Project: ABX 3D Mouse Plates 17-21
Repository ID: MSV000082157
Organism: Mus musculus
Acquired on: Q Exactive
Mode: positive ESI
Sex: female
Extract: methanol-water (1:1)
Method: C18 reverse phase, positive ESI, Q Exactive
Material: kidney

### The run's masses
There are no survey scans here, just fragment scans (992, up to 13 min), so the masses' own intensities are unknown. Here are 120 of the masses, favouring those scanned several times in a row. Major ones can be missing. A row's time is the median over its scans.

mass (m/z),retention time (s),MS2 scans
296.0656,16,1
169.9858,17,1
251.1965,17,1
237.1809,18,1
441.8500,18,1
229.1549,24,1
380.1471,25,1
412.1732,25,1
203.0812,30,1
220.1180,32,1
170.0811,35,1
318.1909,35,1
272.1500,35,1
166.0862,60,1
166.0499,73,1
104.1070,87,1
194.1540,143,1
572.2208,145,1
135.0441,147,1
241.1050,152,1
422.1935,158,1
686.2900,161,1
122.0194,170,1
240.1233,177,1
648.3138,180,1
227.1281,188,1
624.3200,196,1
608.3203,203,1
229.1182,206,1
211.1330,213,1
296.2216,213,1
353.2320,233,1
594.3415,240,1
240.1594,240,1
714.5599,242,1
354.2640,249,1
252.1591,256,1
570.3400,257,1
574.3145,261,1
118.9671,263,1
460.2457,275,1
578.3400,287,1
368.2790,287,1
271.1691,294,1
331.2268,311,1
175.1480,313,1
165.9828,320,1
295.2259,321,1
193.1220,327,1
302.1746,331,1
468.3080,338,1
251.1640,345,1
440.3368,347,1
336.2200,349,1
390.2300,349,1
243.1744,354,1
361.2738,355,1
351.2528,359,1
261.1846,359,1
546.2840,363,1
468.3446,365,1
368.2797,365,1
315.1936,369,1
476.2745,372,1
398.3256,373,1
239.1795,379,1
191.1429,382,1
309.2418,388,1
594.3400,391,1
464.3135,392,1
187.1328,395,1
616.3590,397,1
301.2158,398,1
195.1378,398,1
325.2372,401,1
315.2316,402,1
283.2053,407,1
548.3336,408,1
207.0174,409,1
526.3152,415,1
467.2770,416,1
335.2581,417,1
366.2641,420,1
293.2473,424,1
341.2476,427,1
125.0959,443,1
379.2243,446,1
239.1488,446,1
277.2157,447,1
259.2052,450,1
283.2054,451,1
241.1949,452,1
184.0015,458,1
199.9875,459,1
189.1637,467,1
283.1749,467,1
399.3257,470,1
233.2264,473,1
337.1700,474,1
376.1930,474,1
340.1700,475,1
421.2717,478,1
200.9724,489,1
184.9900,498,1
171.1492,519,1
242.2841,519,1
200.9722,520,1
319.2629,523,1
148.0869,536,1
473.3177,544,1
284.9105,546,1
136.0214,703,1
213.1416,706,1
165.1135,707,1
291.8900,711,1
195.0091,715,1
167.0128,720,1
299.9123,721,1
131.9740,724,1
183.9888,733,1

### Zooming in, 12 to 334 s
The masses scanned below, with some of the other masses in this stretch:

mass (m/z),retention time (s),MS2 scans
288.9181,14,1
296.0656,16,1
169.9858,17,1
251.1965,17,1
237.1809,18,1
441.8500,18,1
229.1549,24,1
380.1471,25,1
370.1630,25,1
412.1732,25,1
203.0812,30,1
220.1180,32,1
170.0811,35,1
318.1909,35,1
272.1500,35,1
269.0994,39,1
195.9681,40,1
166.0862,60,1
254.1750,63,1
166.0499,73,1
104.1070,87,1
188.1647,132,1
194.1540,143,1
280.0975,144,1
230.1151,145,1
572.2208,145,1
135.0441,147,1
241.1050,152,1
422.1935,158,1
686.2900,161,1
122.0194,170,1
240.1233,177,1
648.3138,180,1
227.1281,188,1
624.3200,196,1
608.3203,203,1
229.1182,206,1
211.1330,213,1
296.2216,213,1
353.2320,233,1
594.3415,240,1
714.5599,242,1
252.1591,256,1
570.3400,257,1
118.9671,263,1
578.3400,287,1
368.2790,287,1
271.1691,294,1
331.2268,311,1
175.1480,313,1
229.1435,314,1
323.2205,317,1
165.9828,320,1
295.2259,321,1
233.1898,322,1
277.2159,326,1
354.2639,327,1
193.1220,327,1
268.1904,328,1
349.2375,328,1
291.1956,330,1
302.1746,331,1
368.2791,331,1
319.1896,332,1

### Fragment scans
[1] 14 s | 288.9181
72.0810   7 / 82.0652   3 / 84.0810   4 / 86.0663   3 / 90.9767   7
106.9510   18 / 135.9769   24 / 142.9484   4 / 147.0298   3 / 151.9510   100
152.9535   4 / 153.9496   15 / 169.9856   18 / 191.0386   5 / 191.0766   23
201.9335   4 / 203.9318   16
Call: Reads as inorganic or metal-containing ion. Confidence 0.80.

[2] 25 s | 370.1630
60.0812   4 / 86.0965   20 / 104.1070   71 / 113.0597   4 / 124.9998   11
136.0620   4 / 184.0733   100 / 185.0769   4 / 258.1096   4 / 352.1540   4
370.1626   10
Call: Tentatively the lipid LPC 6:1;O (C14H28NO8P, [M+H]+). Confidence 0.86.
Assigned peaks:
- 60.0812 C3H10N+
- 86.0965 C5H12N+
- 104.1070 C5H14NO+
- 124.9998 C2H6O4P+
- 184.0733 C5H15NO4P+
- 258.1096 C8H21NO6P+
- 370.1626 C14H29NO8P+ precursor

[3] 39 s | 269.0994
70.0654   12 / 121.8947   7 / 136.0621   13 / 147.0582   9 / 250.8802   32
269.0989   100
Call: By mass alone: 136.0621 C5H6N5+, 70.0654 C4H8N+. Commonly read as 136.0621 (protonated adenine), 70.0654 (proline immonium), though other structures fit.

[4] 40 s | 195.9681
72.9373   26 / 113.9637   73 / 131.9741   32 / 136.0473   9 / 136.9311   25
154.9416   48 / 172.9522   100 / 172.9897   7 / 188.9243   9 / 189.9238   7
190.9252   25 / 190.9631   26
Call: Reads as inorganic or metal-containing ion. Confidence 0.80.

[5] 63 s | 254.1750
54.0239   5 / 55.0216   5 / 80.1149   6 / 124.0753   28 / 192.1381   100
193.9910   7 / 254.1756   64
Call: Best ion formula, uncertain: C14H24NO3+. Confidence 0.77.
Assigned peaks:
- 124.0753 C7H10NO+
- 192.1381 C12H18NO+ (loss of C2H6O2)
- 254.1756 C14H24NO3+ precursor
Possible structures for C14H23NO3 [M+H]+ (probability):
- CC12CCC3(OCCO3)C(C)(C)C1CCNC2=O: 9%
- CC12CCC3(OCCO3)C(C)(C)C1CCC2=NO: 4%
- none of these: 87%

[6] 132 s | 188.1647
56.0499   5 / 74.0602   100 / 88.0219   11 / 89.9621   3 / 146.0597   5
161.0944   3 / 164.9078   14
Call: Ion C10H22NO2+, likely [M+H]+ of C10H21NO2; structure open. Confidence 0.81.
Assigned peaks:
- 56.0499 C3H6N+
- 74.0602 C3H8NO+

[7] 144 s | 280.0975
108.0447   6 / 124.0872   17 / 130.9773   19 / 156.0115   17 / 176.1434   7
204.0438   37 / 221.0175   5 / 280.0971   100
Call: Best ion formula, uncertain: C12H19NNaO3S+.

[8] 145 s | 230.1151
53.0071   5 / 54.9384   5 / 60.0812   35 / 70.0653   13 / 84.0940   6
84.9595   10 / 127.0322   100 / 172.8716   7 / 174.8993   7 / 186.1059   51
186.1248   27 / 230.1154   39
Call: Best ion formula, uncertain: C12H17NNaO2+. Another ion of the same compound would help confirm this. Some main peaks are unassigned, so the spectrum may be mixed.

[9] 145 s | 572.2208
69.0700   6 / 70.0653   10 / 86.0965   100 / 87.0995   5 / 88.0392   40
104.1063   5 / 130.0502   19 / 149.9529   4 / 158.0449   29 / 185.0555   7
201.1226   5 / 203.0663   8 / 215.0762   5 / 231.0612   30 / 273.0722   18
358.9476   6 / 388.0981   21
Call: By mass alone: 158.0449 C6H8NO4+, 130.0502 C5H8NO3+, 88.0392 C3H6NO2+, 86.0965 C5H12N+, 70.0653 C4H8N+, 69.0700 C5H9+. Commonly read as 86.0965 (leucine or isoleucine immonium), though other structures fit.

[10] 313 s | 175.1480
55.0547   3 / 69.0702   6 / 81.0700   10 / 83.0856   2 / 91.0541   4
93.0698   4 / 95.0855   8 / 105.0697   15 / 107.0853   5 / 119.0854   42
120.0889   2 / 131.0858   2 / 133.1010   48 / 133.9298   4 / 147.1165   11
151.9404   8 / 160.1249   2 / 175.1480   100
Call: The ion is C13H19+. Confidence 1.00.
Assigned peaks:
- 55.0547 C4H7+
- 69.0702 C5H9+
- 81.0700 C6H9+ (loss of C7H10)
- 91.0541 C7H7+ (loss of C6H12)
- 93.0698 C7H9+ (loss of C6H10)
- 95.0855 C7H11+ (loss of C6H8)
- 105.0697 C8H9+ (loss of C5H10)
- 107.0853 C8H11+ (loss of C5H8)
- 119.0854 C9H11+ (loss of C4H8)
- 133.1010 C10H13+ (loss of C3H6)
- 147.1165 C11H15+ (loss of C2H4)
- 175.1480 C13H19+ precursor
Possible structures for C13H20O [M+H-H2O]+ (probability):
- 2,5,5-trimethyl-1,3,6,7-tetrahydronaphthalen-2-ol, CC1(O)CC=C2C(=CCCC2(C)C)C1: 12%
- CC1=CC2=CC(O)CC(C)(C)C2CC1 (in silico): 3%
- none of these: 85%

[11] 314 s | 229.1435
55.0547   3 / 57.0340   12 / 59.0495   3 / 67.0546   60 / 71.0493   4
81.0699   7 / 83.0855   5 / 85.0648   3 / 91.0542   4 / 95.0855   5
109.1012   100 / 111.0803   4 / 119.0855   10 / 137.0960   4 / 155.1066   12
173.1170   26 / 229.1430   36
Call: Ion C12H21O4+, likely [M+H]+ of C12H20O4; structure open. Confidence 0.96.
Assigned peaks:
- 57.0340 C3H5O+
- 67.0546 C5H7+
- 81.0699 C6H9+
- 83.0855 C6H11+
- 95.0855 C7H11+
- 109.1012 C8H13+
- 119.0855 C9H11+
- 137.0960 C9H13O+ (loss of C3H8O3)
- 155.1066 C9H15O2+ (loss of C3H6O2)
- 173.1170 C9H17O3+ (loss of C3H4O)
- 229.1430 C12H21O4+ precursor

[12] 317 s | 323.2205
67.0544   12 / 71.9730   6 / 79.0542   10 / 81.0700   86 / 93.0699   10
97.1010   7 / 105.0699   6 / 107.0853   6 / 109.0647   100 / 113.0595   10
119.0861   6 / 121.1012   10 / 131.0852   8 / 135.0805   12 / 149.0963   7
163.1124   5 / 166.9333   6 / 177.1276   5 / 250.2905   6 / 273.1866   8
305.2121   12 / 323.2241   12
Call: The ion is C19H31O4+. Confidence 0.99.
Assigned peaks:
- 67.0544 C5H7+
- 79.0542 C6H7+
- 81.0700 C6H9+
- 93.0699 C7H9+
- 97.1010 C7H13+
- 105.0699 C8H9+
- 107.0853 C8H11+
- 109.0647 C7H9O+
- 113.0595 C6H9O2+
- 119.0861 C9H11+
- 121.1012 C9H13+
- 131.0852 C10H11+
- 135.0805 C9H11O+
- 149.0963 C10H13O+
- 163.1124 C11H15O+
- 177.1276 C12H17O+
- 305.2121 C19H29O3+ (loss of H2O)
- 323.2241 C19H31O4+ precursor
Possible structures for C19H30O4 [M+H]+ (probability):
- CCC1=C(C=CC(O)CCCCCCCC(=O)OC)CCC1=O: 6%
- CCC1C=CC(=O)C1C=CC(O)CCCCCCCC(=O)OC: 4%
- none of these: 90%

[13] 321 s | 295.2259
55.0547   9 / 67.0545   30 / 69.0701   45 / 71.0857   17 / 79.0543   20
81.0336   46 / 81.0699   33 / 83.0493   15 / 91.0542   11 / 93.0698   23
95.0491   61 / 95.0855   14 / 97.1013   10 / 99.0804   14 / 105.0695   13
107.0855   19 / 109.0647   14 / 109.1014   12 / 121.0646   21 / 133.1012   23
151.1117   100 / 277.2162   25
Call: Tentatively the lipid FA 18:3;O (C18H30O3, [M+H]+). Confidence 0.56.
Assigned peaks:
- 55.0547 C4H7+
- 67.0545 C5H7+
- 69.0701 C5H9+
- 71.0857 C5H11+
- 79.0543 C6H7+
- 81.0336 C5H5O+
- 81.0699 C6H9+
- 83.0493 C5H7O+
- 91.0542 C7H7+
- 93.0698 C7H9+
- 95.0491 C6H7O+
- 95.0855 C7H11+
- 97.1013 C7H13+
- 99.0804 C6H11O+
- 105.0695 C8H9+
- 107.0855 C8H11+
- 109.0647 C7H9O+
- 109.1014 C8H13+
- 121.0646 C8H9O+
- 133.1012 C10H13+
- 151.1117 C10H15O+
- 277.2162 C18H29O2+ (loss of H2O)

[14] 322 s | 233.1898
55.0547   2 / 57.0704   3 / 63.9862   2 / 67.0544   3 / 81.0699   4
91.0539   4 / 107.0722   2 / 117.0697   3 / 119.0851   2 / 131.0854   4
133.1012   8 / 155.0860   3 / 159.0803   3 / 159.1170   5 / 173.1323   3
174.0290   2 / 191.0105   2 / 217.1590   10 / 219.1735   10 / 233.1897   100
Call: The ion is C16H25O+. Confidence 0.98.
Assigned peaks:
- 55.0547 C4H7+
- 57.0704 C4H9+
- 67.0544 C5H7+
- 81.0699 C6H9+
- 91.0539 C7H7+
- 117.0697 C9H9+
- 119.0851 C9H11+
- 131.0854 C10H11+
- 133.1012 C10H13+
- 159.1170 C12H15+ (loss of C4H10O)
- 173.1323 C13H17+ (loss of C3H8O)
- 217.1590 C15H21O+ (loss of CH4)
- 219.1735 C15H23O+ (loss of CH2)
- 233.1897 C16H25O+ precursor

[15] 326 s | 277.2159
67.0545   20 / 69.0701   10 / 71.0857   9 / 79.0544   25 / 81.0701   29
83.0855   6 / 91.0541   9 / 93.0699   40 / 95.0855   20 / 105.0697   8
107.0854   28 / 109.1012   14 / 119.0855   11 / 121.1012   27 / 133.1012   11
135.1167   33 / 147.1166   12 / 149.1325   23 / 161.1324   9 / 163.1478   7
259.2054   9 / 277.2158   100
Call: Comes out with scan 13, and together they fit one molecule, C18H30O3, as [M+H]+ there and [M+H-H2O]+ here. So this ion is probably C18H29O2+.
Assigned peaks:
- 67.0545 C5H7+
- 69.0701 C5H9+
- 71.0857 C5H11+
- 79.0544 C6H7+
- 81.0701 C6H9+
- 83.0855 C6H11+
- 91.0541 C7H7+
- 93.0699 C7H9+
- 95.0855 C7H11+
- 105.0697 C8H9+
- 107.0854 C8H11+
- 109.1012 C8H13+
- 119.0855 C9H11+
- 121.1012 C9H13+
- 133.1012 C10H13+
- 135.1167 C10H15+
- 147.1166 C11H15+
- 149.1325 C11H17+
- 161.1324 C12H17+
- 163.1478 C12H19+
- 259.2054 C18H27O+ (loss of H2O)
- 277.2158 C18H29O2+ precursor

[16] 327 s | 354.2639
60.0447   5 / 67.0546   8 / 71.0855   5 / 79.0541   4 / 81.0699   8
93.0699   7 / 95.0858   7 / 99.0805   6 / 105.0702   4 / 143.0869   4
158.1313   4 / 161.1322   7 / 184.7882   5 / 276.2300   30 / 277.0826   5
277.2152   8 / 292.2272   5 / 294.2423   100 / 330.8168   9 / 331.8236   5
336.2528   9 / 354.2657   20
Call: The ion is C20H36NO4+. Confidence 1.00.
Assigned peaks:
- 60.0447 C2H6NO+
- 67.0546 C5H7+
- 71.0855 C5H11+
- 79.0541 C6H7+
- 81.0699 C6H9+
- 93.0699 C7H9+
- 95.0858 C7H11+
- 99.0805 C6H11O+
- 105.0702 C8H9+
- 161.1322 C12H17+
- 277.2152 C18H29O2+ (loss of C2H7NO2)
- 292.2272 C18H30NO2+ (loss of C2H6O2)
- 294.2423 C18H32NO2+ (loss of C2H4O2)
- 336.2528 C20H34NO3+ (loss of H2O)
- 354.2657 C20H36NO4+ precursor

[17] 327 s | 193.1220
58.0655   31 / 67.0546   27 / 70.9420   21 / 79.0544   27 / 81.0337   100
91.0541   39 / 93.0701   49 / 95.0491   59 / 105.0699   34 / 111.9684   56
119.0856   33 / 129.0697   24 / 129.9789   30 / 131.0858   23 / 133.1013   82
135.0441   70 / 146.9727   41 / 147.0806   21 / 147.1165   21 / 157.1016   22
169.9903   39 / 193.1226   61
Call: The ion is C12H17O2+. Confidence 0.98.
Assigned peaks:
- 67.0546 C5H7+
- 79.0544 C6H7+
- 81.0337 C5H5O+
- 91.0541 C7H7+
- 93.0701 C7H9+
- 95.0491 C6H7O+ (loss of C6H10O)
- 105.0699 C8H9+ (loss of C4H8O2)
- 119.0856 C9H11+ (loss of C3H6O2)
- 129.0697 C10H9+
- 131.0858 C10H11+ (loss of C2H6O2)
- 133.1013 C10H13+ (loss of C2H4O2)
- 135.0441 C8H7O2+ (loss of C4H10)
- 147.0806 C10H11O+ (loss of C2H6O)
- 147.1165 C11H15+ (loss of CH2O2)
- 157.1016 C12H13+ (loss of 2 H2O)
- 193.1226 C12H17O2+ precursor
Possible structures for C12H18O3 [M+H-H2O]+ (probability):
- 2-furan-octanoic acid, O=C(O)CCCCCCCc1ccco1: 46%
- Jasmonic acid, CCC=CCC1C(=O)CCC1CC(=O)O: 5%
- none of these: 49%

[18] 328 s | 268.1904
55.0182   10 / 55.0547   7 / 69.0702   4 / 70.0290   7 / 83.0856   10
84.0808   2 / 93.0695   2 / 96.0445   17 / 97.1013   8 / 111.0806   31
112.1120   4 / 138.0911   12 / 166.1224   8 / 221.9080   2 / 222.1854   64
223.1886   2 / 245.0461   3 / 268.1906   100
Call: Ion C15H26NO3+, likely [M+H]+ of C15H25NO3; structure open. Confidence 0.85. Class: Carboxylic acids and derivatives.
Assigned peaks:
- 55.0182 C3H3O+
- 55.0547 C4H7+
- 69.0702 C5H9+
- 70.0290 C3H4NO+
- 83.0856 C6H11+
- 96.0445 C5H6NO+
- 97.1013 C7H13+
- 111.0806 C7H11O+
- 112.1120 C7H14N+
- 138.0911 C8H12NO+
- 166.1224 C10H16NO+
- 222.1854 C14H24NO+ (loss of CH2O2)
- 268.1906 C15H26NO3+ precursor

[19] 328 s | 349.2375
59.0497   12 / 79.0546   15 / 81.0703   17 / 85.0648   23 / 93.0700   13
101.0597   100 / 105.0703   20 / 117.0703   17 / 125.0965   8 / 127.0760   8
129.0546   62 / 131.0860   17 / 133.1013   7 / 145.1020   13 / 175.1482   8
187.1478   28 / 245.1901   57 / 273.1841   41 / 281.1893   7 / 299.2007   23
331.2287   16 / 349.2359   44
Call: The ion is C21H33O4+. Confidence 1.00.
Assigned peaks:
- 59.0497 C3H7O+
- 79.0546 C6H7+
- 81.0703 C6H9+
- 85.0648 C5H9O+
- 93.0700 C7H9+
- 101.0597 C5H9O2+
- 105.0703 C8H9+
- 117.0703 C9H9+
- 125.0965 C8H13O+
- 127.0760 C7H11O2+
- 129.0546 C6H9O3+
- 131.0860 C10H11+
- 133.1013 C10H13+
- 145.1020 C11H13+
- 175.1482 C13H19+
- 187.1478 C14H19+
- 245.1901 C17H25O+
- 273.1841 C18H25O2+ (loss of C3H8O2)
- 281.1893 C20H25O+
- 299.2007 C20H27O2+
- 349.2359 C21H33O4+ precursor

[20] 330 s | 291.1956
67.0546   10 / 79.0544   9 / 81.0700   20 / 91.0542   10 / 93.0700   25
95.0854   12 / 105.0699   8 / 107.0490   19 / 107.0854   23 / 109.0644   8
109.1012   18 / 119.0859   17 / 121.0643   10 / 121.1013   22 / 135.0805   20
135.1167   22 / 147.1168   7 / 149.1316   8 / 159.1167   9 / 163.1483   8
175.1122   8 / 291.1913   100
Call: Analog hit: FA 18:3;O | [M+H-H2O]+ | delta +13.9793 | +O -H2. (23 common, 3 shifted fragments) That gives C18H27O3+. The link is tentative.
Assigned peaks:
- 67.0546 C5H7+
- 79.0544 C6H7+
- 81.0700 C6H9+
- 91.0542 C7H7+
- 93.0700 C7H9+
- 95.0854 C7H11+
- 105.0699 C8H9+
- 107.0490 C7H7O+
- 107.0854 C8H11+
- 109.0644 C7H9O+
- 109.1012 C8H13+
- 119.0859 C9H11+
- 121.0643 C8H9O+
- 121.1013 C9H13+
- 135.0805 C9H11O+
- 135.1167 C10H15+
- 147.1168 C11H15+
- 149.1316 C11H17+
- 159.1167 C12H15+
- 163.1483 C12H19+
- 175.1122 C12H15O+

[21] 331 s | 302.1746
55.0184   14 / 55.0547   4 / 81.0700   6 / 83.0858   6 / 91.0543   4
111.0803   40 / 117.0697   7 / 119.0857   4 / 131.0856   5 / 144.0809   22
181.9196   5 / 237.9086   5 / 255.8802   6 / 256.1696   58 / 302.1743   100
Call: Ion C18H24NO3+, likely [M+H]+ of C18H23NO3; structure open. Confidence 0.77.
Assigned peaks:
- 55.0184 C3H3O+
- 55.0547 C4H7+
- 81.0700 C6H9+
- 83.0858 C6H11+
- 91.0543 C7H7+
- 111.0803 C7H11O+
- 117.0697 C9H9+
- 119.0857 C9H11+
- 131.0856 C10H11+
- 144.0809 C10H10N+
- 256.1696 C17H22NO+ (loss of CH2O2)
- 302.1743 C18H24NO3+ precursor

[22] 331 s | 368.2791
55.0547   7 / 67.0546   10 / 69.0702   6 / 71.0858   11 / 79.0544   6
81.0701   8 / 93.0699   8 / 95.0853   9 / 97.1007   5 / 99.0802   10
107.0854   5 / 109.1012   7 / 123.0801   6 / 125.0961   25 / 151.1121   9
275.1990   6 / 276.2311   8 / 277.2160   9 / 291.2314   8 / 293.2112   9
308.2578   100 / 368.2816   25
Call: The ion is C21H38NO4+. Confidence 0.98.
Assigned peaks:
- 55.0547 C4H7+
- 67.0546 C5H7+
- 69.0702 C5H9+
- 71.0858 C5H11+
- 79.0544 C6H7+
- 81.0701 C6H9+
- 93.0699 C7H9+
- 95.0853 C7H11+
- 97.1007 C7H13+
- 99.0802 C6H11O+
- 107.0854 C8H11+
- 109.1012 C8H13+
- 123.0801 C8H11O+
- 125.0961 C8H13O+
- 151.1121 C10H15O+
- 276.2311 C18H30NO+ (loss of C3H8O3)
- 277.2160 C18H29O2+ (loss of C3H9NO2)
- 291.2314 C19H31O2+ (loss of C2H7NO2)
- 293.2112 C18H29O3+ (loss of C3H9NO)
- 308.2578 C19H34NO2+ (loss of C2H4O2)
- 368.2816 C21H38NO4+ precursor

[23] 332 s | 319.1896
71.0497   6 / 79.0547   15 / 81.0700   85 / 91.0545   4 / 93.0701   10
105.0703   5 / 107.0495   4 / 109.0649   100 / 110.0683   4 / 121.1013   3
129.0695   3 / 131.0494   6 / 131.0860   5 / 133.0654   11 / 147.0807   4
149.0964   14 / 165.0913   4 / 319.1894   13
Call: The ion is C19H27O4+. Confidence 0.99.
Assigned peaks:
- 71.0497 C4H7O+
- 79.0547 C6H7+
- 81.0700 C6H9+
- 93.0701 C7H9+
- 105.0703 C8H9+
- 109.0649 C7H9O+
- 131.0494 C9H7O+
- 131.0860 C10H11+
- 133.0654 C9H9O+
- 147.0807 C10H11O+
- 149.0964 C10H13O+
- 319.1894 C19H27O4+ precursor

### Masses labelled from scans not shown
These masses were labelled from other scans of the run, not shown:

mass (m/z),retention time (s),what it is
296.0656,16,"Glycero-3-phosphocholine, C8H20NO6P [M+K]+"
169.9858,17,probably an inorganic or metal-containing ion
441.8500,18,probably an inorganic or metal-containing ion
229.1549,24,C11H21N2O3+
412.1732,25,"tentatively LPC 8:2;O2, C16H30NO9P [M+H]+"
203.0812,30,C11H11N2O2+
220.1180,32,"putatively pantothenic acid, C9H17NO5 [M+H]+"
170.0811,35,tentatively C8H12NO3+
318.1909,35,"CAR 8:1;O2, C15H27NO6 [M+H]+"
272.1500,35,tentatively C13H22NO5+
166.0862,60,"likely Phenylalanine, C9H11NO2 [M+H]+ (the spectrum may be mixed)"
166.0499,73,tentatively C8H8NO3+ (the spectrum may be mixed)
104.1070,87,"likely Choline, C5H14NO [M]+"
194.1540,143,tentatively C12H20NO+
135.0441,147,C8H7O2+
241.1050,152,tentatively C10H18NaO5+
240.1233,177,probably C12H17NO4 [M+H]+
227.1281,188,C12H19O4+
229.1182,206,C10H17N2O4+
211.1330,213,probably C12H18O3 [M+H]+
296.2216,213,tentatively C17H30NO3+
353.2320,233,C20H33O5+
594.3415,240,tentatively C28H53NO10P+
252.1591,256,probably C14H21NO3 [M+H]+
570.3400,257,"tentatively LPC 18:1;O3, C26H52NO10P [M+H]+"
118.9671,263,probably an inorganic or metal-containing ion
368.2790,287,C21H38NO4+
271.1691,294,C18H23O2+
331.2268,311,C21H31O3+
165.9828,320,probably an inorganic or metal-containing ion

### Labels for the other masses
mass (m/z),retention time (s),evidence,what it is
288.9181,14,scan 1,probably an inorganic or metal-containing ion
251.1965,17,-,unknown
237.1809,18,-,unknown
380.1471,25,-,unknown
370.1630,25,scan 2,"tentatively LPC 6:1;O, C14H28NO8P [M+H]+"
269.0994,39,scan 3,unknown
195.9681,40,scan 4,probably an inorganic or metal-containing ion
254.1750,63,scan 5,tentatively C14H24NO3+
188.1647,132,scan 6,probably C10H21NO2 [M+H]+
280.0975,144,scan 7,tentatively C12H19NNaO3S+
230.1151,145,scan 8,tentatively C12H17NNaO2+ (the spectrum may be mixed)
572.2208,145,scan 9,unknown
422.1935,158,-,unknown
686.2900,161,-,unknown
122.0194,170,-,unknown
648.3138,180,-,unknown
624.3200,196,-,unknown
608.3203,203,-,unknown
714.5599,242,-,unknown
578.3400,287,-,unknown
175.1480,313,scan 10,C13H19+
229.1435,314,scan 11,probably C12H20O4 [M+H]+
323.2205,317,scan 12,C19H31O4+
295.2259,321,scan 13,"tentatively FA 18:3;O, C18H30O3 [M+H]+"
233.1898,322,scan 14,C16H25O+
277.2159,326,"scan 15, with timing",probably [M+H-H2O]+ of the molecule that gives 295.2259 (tentatively FA 18:3;O)
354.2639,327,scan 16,C20H36NO4+
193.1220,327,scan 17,C12H17O2+
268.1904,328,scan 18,probably C15H25NO3 [M+H]+
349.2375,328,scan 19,C21H33O4+
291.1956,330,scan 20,C18H27O3+
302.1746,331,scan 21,probably C18H23NO3 [M+H]+
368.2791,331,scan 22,C21H38NO4+
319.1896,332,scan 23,C19H27O4+

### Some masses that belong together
- At 321 s, 2 masses probably come from one molecule, tentatively FA 18:3;O (C18H30O3): 295.2259 [M+H]+ and 277.2159 [M+H-H2O]+.